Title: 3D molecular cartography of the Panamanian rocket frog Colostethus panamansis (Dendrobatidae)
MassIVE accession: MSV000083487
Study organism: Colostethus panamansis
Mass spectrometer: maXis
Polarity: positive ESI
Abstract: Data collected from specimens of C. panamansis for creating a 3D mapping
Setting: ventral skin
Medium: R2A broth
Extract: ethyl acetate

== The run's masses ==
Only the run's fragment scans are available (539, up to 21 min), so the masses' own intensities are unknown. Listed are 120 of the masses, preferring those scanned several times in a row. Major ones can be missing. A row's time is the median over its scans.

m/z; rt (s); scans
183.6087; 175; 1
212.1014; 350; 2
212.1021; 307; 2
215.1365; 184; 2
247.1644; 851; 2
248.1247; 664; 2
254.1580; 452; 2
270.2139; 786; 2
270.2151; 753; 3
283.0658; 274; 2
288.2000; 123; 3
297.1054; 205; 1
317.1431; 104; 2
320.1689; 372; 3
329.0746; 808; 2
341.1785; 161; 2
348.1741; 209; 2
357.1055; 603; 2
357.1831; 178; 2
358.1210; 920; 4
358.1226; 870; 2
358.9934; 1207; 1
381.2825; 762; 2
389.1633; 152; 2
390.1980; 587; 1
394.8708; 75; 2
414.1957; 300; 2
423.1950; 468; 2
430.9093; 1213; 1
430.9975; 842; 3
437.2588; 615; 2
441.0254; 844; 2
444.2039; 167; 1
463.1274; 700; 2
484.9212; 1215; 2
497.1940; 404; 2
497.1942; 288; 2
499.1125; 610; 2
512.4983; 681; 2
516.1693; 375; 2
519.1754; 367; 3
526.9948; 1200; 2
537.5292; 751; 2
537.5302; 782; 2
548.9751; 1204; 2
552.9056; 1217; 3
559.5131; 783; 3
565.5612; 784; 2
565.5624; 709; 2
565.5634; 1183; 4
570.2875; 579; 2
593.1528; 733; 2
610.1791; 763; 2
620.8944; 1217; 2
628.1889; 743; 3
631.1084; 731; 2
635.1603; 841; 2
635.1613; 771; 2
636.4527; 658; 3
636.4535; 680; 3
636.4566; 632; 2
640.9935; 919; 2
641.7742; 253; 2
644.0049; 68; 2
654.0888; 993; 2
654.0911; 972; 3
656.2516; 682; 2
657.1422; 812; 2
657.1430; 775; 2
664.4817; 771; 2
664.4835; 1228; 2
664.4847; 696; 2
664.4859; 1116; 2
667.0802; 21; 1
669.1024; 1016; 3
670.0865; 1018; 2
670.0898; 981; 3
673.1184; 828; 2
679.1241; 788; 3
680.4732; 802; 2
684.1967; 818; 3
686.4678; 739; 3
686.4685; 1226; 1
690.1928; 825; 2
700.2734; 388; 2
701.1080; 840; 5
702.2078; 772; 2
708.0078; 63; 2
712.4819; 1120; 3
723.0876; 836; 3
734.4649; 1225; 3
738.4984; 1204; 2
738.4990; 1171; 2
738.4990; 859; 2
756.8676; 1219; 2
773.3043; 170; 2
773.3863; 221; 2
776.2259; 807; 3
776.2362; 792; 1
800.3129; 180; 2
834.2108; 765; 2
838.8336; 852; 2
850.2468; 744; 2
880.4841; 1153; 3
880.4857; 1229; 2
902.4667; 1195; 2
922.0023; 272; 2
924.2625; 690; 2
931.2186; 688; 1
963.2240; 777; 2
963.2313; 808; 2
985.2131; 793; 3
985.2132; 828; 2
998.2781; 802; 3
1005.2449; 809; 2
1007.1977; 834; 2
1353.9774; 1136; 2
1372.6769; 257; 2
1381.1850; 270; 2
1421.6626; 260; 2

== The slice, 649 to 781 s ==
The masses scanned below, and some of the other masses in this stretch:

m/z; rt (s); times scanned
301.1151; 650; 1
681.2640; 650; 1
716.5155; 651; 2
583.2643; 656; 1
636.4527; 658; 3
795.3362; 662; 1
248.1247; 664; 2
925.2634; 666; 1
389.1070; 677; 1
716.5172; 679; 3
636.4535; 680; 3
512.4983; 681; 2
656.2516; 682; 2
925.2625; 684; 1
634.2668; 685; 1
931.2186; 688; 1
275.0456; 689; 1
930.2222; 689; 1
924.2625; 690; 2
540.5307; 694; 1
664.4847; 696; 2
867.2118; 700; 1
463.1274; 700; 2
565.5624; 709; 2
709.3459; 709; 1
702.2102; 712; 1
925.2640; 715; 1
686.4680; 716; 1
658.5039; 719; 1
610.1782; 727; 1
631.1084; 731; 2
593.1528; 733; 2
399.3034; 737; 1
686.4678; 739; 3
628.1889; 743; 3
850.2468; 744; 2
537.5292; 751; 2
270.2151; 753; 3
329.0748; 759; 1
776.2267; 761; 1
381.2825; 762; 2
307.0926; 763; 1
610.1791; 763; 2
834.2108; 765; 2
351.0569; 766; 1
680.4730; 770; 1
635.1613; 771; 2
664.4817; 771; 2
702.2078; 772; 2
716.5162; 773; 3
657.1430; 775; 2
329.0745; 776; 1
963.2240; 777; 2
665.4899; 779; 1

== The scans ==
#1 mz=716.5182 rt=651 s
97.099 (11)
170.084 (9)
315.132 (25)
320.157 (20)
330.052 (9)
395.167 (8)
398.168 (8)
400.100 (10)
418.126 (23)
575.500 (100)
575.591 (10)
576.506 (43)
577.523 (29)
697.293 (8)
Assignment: Likely the lipid PE 34:2 (C39H74NO8P, [M+H]+).
Assigned peaks:
575.500 C37H67O4+
577.523 C37H69O4+

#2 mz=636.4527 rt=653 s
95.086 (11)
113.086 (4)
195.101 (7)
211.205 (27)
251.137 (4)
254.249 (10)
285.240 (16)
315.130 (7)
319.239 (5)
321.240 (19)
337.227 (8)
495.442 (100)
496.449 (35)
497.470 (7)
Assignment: Ion formula probably C33H67NO8P+. This scan alone may not settle the call.
Assigned peaks:
95.086 C7H11+
195.101 C11H15O3+
211.205 C14H27O+
254.249 C16H32NO+
285.240 C17H33O3+
321.240 C20H33O3+
495.442 C31H59O4+

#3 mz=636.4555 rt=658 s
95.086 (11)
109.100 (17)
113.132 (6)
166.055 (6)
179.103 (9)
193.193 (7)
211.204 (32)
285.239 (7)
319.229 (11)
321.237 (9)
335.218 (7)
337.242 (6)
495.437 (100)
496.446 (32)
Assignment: Ion formula probably C33H67NO8P+.
Assigned peaks:
95.086 C7H11+
109.100 C8H13+
113.132 C8H17+
211.204 C14H27O+
285.239 C17H33O3+
319.229 C20H31O3+
495.437 C31H59O4+

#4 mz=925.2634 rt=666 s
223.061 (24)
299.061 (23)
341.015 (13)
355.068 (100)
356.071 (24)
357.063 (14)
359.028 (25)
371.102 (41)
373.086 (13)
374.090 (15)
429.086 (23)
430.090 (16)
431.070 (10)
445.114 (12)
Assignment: Reads as siloxane background ion. This scan alone may not settle the call.

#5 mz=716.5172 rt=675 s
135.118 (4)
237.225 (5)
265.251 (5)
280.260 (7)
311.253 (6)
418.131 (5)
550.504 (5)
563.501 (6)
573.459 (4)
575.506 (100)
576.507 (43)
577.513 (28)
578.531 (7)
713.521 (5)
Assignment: Likely the lipid PE 34:2 (C39H74NO8P, [M+H]+).
Assigned peaks:
135.118 C10H15+
265.251 C18H33O+
550.504 C38H64NO+
575.506 C37H67O4+

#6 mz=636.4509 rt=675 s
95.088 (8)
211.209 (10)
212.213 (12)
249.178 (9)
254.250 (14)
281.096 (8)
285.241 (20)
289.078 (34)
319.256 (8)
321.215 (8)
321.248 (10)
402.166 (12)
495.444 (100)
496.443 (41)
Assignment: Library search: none. Tentative formulas, best first: C33H66NO8S+ 0.18.

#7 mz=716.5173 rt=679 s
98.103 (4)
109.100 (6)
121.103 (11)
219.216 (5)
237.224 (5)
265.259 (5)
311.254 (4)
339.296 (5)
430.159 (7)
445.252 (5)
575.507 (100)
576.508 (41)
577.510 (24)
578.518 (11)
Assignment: Ion C39H75NO8P+, likely [M+H]+ of C39H74NO8P; structure open.
Assigned peaks:
109.100 C8H13+
121.103 C9H13+
237.224 C16H29O+
575.507 C37H67O4+
578.518 C36H68NO4+

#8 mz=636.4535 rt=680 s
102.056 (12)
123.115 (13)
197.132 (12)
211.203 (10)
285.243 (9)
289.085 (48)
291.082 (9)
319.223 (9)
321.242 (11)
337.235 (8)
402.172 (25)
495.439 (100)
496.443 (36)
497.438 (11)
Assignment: Ion formula probably C33H67NO8P+.
Assigned peaks:
102.056 C4H8NO2+
285.243 C17H33O3+
321.242 C20H33O3+
337.235 C20H33O4+
495.439 C31H59O4+

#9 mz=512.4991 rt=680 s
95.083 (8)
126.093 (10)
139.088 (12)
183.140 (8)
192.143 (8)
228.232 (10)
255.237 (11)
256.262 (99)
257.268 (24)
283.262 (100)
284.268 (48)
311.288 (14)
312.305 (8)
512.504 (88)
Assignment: Ion formula probably C32H66NO3+. This scan alone may not settle the call.
Assigned peaks:
126.093 C7H12NO+
183.140 C11H19O2+
228.232 C14H30NO+
256.262 C16H34NO+
283.262 C18H35O2+
512.504 C32H66NO3+ precursor

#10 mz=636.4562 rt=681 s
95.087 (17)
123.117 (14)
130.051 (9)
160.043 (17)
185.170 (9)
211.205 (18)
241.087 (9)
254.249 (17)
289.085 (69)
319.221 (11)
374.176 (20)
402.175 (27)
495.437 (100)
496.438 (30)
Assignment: Ion C33H67NO8P+, likely [M+H]+ of C33H66NO8P; structure open.
Assigned peaks:
95.087 C7H11+
123.117 C9H15+
130.051 C5H8NO3+
211.205 C14H27O+
241.087 C15H13O3+
254.249 C16H32NO+
495.437 C31H59O4+

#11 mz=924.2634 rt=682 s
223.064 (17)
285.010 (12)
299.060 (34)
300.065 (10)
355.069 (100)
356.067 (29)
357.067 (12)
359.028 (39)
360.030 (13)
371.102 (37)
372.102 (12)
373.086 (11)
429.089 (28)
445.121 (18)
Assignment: Reads as siloxane background ion.

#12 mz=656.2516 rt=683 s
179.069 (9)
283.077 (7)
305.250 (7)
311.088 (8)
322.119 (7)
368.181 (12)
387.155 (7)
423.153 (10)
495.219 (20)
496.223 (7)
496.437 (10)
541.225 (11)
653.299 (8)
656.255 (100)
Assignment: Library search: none. Tentative formulas, best first: C37H38NO10+ 0.08.

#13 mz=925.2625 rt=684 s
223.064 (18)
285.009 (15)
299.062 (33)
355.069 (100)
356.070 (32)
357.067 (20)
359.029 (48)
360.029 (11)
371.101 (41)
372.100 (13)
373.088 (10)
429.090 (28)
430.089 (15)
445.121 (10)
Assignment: Reads as siloxane background ion.

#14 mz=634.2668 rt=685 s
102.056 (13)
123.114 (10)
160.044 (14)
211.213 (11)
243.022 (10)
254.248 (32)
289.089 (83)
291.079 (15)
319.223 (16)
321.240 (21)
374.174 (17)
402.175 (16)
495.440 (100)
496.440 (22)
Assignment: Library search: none. No formula scored well. Small ions: 102.056 C4H8NO2+.

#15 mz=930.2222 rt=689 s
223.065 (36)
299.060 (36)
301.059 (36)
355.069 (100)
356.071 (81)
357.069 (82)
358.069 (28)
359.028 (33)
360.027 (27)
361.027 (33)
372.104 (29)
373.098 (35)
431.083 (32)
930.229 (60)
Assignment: Reads as siloxane background ion.

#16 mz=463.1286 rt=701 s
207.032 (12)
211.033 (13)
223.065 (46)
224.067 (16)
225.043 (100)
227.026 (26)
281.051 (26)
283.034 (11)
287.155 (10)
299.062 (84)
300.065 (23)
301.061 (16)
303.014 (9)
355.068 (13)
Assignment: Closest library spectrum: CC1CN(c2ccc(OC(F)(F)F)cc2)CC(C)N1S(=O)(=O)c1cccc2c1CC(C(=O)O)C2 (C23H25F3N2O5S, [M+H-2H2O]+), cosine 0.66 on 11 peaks; too weak to name it. No formula scored well.

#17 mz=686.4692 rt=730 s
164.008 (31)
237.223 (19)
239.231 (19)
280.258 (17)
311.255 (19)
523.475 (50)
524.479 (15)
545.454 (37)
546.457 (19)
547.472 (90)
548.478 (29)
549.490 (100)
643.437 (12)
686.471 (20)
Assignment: Likely the lipid PE 30:0 (C35H70NO8P, [M+Na]+). Another ion of the same compound would help confirm this.
Assigned peaks:
164.008 C2H8NNaO4P+
237.223 C16H29O+
280.258 C16H35NNaO+
545.454 C33H62NaO4+
546.457 C34H60NO4+
547.472 C33H64NaO4+
549.490 C33H66NaO4+
643.437 C33H65NaO8P+ (C2H5N lost)
686.471 C35H70NNaO8P+ precursor

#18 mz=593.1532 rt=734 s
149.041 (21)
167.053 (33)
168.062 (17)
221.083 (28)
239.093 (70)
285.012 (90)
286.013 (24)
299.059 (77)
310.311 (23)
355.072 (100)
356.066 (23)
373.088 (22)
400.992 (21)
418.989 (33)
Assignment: Reads as siloxane background ion.

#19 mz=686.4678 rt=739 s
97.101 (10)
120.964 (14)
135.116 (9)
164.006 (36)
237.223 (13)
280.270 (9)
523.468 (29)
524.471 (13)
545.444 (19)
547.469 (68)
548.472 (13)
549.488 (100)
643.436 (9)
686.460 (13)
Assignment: Tentatively the lipid PE 30:0 (C35H70NO8P, [M+Na]+). Another ion of the same compound would help confirm this.
Assigned peaks:
97.101 C7H13+
237.223 C16H29O+
547.469 C33H64NaO4+
549.488 C33H66NaO4+
643.436 C33H65NaO8P+ (C2H5N lost)

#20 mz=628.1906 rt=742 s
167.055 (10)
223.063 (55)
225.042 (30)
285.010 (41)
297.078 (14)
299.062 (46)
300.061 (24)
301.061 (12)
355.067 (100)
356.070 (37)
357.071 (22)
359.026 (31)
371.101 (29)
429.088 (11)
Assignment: Reads as siloxane background ion.

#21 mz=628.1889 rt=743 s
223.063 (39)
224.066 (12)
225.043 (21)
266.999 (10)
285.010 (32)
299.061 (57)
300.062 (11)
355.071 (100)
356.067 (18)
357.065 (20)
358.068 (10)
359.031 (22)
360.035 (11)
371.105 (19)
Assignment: Reads as siloxane background ion.

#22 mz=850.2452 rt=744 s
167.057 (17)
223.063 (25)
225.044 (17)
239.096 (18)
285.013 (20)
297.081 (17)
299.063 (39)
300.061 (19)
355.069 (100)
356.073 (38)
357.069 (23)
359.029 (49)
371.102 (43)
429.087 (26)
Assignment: Reads as siloxane background ion.

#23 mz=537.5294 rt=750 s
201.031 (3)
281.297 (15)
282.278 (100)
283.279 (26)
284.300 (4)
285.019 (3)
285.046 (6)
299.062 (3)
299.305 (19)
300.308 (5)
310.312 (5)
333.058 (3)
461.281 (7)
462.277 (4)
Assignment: [M+H]+ of C34H68N2O2; a weak lead is N-[2-(hexadecanoylamino)ethyl]hexadecanamide, CCCCCCCCCCCCCCCC(=O)NCCNC(=O)CCCCCCCCCCCCCCC or something close to it. This scan alone may not settle the call.
Assigned peaks:
281.297 C18H37N2+
282.278 C18H36NO+
299.305 C18H39N2O+
310.312 C20H40NO+

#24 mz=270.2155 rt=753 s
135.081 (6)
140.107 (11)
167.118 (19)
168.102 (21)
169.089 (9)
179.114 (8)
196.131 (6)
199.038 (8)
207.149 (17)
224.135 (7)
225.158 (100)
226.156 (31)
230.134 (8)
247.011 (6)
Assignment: Ion C14H28N3O2+, likely [M+H]+ of C14H27N3O2; structure open. This scan alone may not settle the call.
Assigned peaks:
135.081 C9H11O+
140.107 C8H14NO+
167.118 C9H15N2O+
168.102 C9H14NO2+
207.149 C12H19N2O+
225.158 C12H21N2O2+ (C2H7N lost)
226.156 C11H20N3O2+ (C3H8 lost)

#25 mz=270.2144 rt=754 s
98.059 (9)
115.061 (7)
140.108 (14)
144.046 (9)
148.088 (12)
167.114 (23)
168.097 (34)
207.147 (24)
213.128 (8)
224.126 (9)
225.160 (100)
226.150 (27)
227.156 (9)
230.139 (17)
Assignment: Ion formula probably C14H28N3O2+. This scan alone may not settle the call.
Assigned peaks:
98.059 C5H8NO+
140.108 C8H14NO+
148.088 C8H10N3+
207.147 C12H19N2O+
225.160 C12H21N2O2+ (C2H7N lost)

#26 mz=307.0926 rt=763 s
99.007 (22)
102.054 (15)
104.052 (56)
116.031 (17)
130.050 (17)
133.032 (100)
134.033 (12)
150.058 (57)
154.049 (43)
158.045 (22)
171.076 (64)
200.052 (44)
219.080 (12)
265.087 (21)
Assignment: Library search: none. No formula scored well. Small ions: 102.054 C4H8NO2+.

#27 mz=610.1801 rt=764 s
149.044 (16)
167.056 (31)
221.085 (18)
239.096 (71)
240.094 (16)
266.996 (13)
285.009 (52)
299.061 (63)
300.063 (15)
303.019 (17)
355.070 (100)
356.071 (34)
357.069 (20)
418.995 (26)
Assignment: Reads as siloxane background ion. This scan alone may not settle the call.

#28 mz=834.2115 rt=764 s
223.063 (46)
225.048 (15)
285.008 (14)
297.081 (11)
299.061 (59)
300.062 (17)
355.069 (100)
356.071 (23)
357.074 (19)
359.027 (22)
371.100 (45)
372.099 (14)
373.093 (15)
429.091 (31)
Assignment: Reads as siloxane background ion.

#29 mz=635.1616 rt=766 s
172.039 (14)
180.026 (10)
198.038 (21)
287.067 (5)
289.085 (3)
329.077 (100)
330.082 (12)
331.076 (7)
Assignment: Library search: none. Tentative formulas, best first: C24H31N2O18+ 0.10.

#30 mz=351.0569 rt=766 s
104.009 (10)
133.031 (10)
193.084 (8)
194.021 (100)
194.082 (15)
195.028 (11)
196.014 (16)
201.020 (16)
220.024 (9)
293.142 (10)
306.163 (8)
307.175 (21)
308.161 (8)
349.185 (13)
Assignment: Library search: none. Tentative formulas, best first: C11H16N2O9P+ 0.09.

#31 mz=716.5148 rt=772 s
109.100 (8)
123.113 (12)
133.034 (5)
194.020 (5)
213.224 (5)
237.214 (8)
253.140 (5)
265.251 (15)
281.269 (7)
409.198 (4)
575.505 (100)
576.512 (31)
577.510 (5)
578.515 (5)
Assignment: Tentatively the lipid PE 34:2 (C39H74NO8P, [M+H]+).
Assigned peaks:
109.100 C8H13+
194.020 C5H9NO5P+
265.251 C18H33O+
409.198 C18H34O8P+
575.505 C37H67O4+
576.512 C33H71NO4P+

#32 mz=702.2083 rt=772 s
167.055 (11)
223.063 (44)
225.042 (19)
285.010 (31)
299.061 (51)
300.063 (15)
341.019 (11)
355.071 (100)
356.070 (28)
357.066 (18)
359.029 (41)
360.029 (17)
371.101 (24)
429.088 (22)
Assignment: Reads as siloxane background ion.

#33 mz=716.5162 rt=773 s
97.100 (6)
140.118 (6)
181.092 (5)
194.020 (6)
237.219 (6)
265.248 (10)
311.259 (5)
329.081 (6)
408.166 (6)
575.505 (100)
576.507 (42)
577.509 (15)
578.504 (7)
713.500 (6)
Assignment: Likely the lipid PE 34:2 (C39H74NO8P, [M+H]+).
Assigned peaks:
97.100 C7H13+
194.020 C5H9NO5P+
237.219 C16H29O+
311.259 C19H35O3+
575.505 C37H67O4+

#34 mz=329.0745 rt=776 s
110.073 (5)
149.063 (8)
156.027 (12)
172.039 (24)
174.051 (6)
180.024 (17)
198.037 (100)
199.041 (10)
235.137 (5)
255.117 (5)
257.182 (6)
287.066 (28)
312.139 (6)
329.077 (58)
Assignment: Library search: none. Tentative formulas, best first: C12H17N4O3S2+ 0.10. Precursor loses C2H2O to 287.066.

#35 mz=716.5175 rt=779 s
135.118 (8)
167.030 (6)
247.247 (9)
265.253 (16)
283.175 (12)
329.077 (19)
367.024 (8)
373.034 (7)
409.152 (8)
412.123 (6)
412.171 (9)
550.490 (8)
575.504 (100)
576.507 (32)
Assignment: Ion formula probably C39H75NO8P+.
Assigned peaks:
135.118 C10H15+
265.253 C18H33O+
329.077 C14H18O7P+
550.490 C31H69NO4P+
575.504 C37H67O4+

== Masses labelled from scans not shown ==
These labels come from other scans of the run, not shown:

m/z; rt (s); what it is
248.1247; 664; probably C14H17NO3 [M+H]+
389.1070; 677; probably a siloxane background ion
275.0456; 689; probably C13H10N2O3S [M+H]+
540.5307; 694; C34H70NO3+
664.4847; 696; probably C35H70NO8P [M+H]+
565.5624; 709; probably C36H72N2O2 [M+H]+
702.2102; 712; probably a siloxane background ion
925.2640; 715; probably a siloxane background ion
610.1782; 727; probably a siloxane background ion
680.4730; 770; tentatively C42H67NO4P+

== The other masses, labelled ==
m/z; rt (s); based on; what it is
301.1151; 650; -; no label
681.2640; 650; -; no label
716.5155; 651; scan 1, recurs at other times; likely PE 34:2, C39H74NO8P [M+H]+ (perhaps background, or a peak's tail)
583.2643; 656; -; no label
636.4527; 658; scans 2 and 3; tentatively C33H67NO8P+
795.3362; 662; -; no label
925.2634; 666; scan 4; probably a siloxane background ion
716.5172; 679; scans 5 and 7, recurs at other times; likely PE 34:2, C39H74NO8P [M+H]+ (perhaps background, or a peak's tail)
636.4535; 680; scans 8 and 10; probably C33H66NO8P [M+H]+
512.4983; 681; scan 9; tentatively C32H66NO3+
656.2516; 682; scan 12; no label
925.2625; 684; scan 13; probably a siloxane background ion
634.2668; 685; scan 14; no label
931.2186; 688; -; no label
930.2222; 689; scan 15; probably a siloxane background ion
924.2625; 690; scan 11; probably a siloxane background ion
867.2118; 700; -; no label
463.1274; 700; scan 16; no label
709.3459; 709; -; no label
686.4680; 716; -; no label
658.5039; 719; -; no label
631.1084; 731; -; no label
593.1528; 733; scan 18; probably a siloxane background ion
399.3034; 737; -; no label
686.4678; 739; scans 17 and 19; likely PE 30:0, C35H70NO8P [M+Na]+
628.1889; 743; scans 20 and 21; probably a siloxane background ion
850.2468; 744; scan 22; probably a siloxane background ion
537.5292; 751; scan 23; tentatively N-[2-(hexadecanoylamino)ethyl]hexadecanamide or an isomer, C34H68N2O2 [M+H]+, usually a lab contaminant
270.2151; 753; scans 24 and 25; probably C14H27N3O2 [M+H]+
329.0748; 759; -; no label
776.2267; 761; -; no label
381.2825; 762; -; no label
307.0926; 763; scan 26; no label
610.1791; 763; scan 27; probably a siloxane background ion
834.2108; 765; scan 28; probably a siloxane background ion
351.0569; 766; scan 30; no label
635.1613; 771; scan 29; no label
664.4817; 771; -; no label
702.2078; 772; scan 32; probably a siloxane background ion
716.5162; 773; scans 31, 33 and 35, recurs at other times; likely PE 34:2, C39H74NO8P [M+H]+ (perhaps background, or a peak's tail)
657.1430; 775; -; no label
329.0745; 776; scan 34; no label
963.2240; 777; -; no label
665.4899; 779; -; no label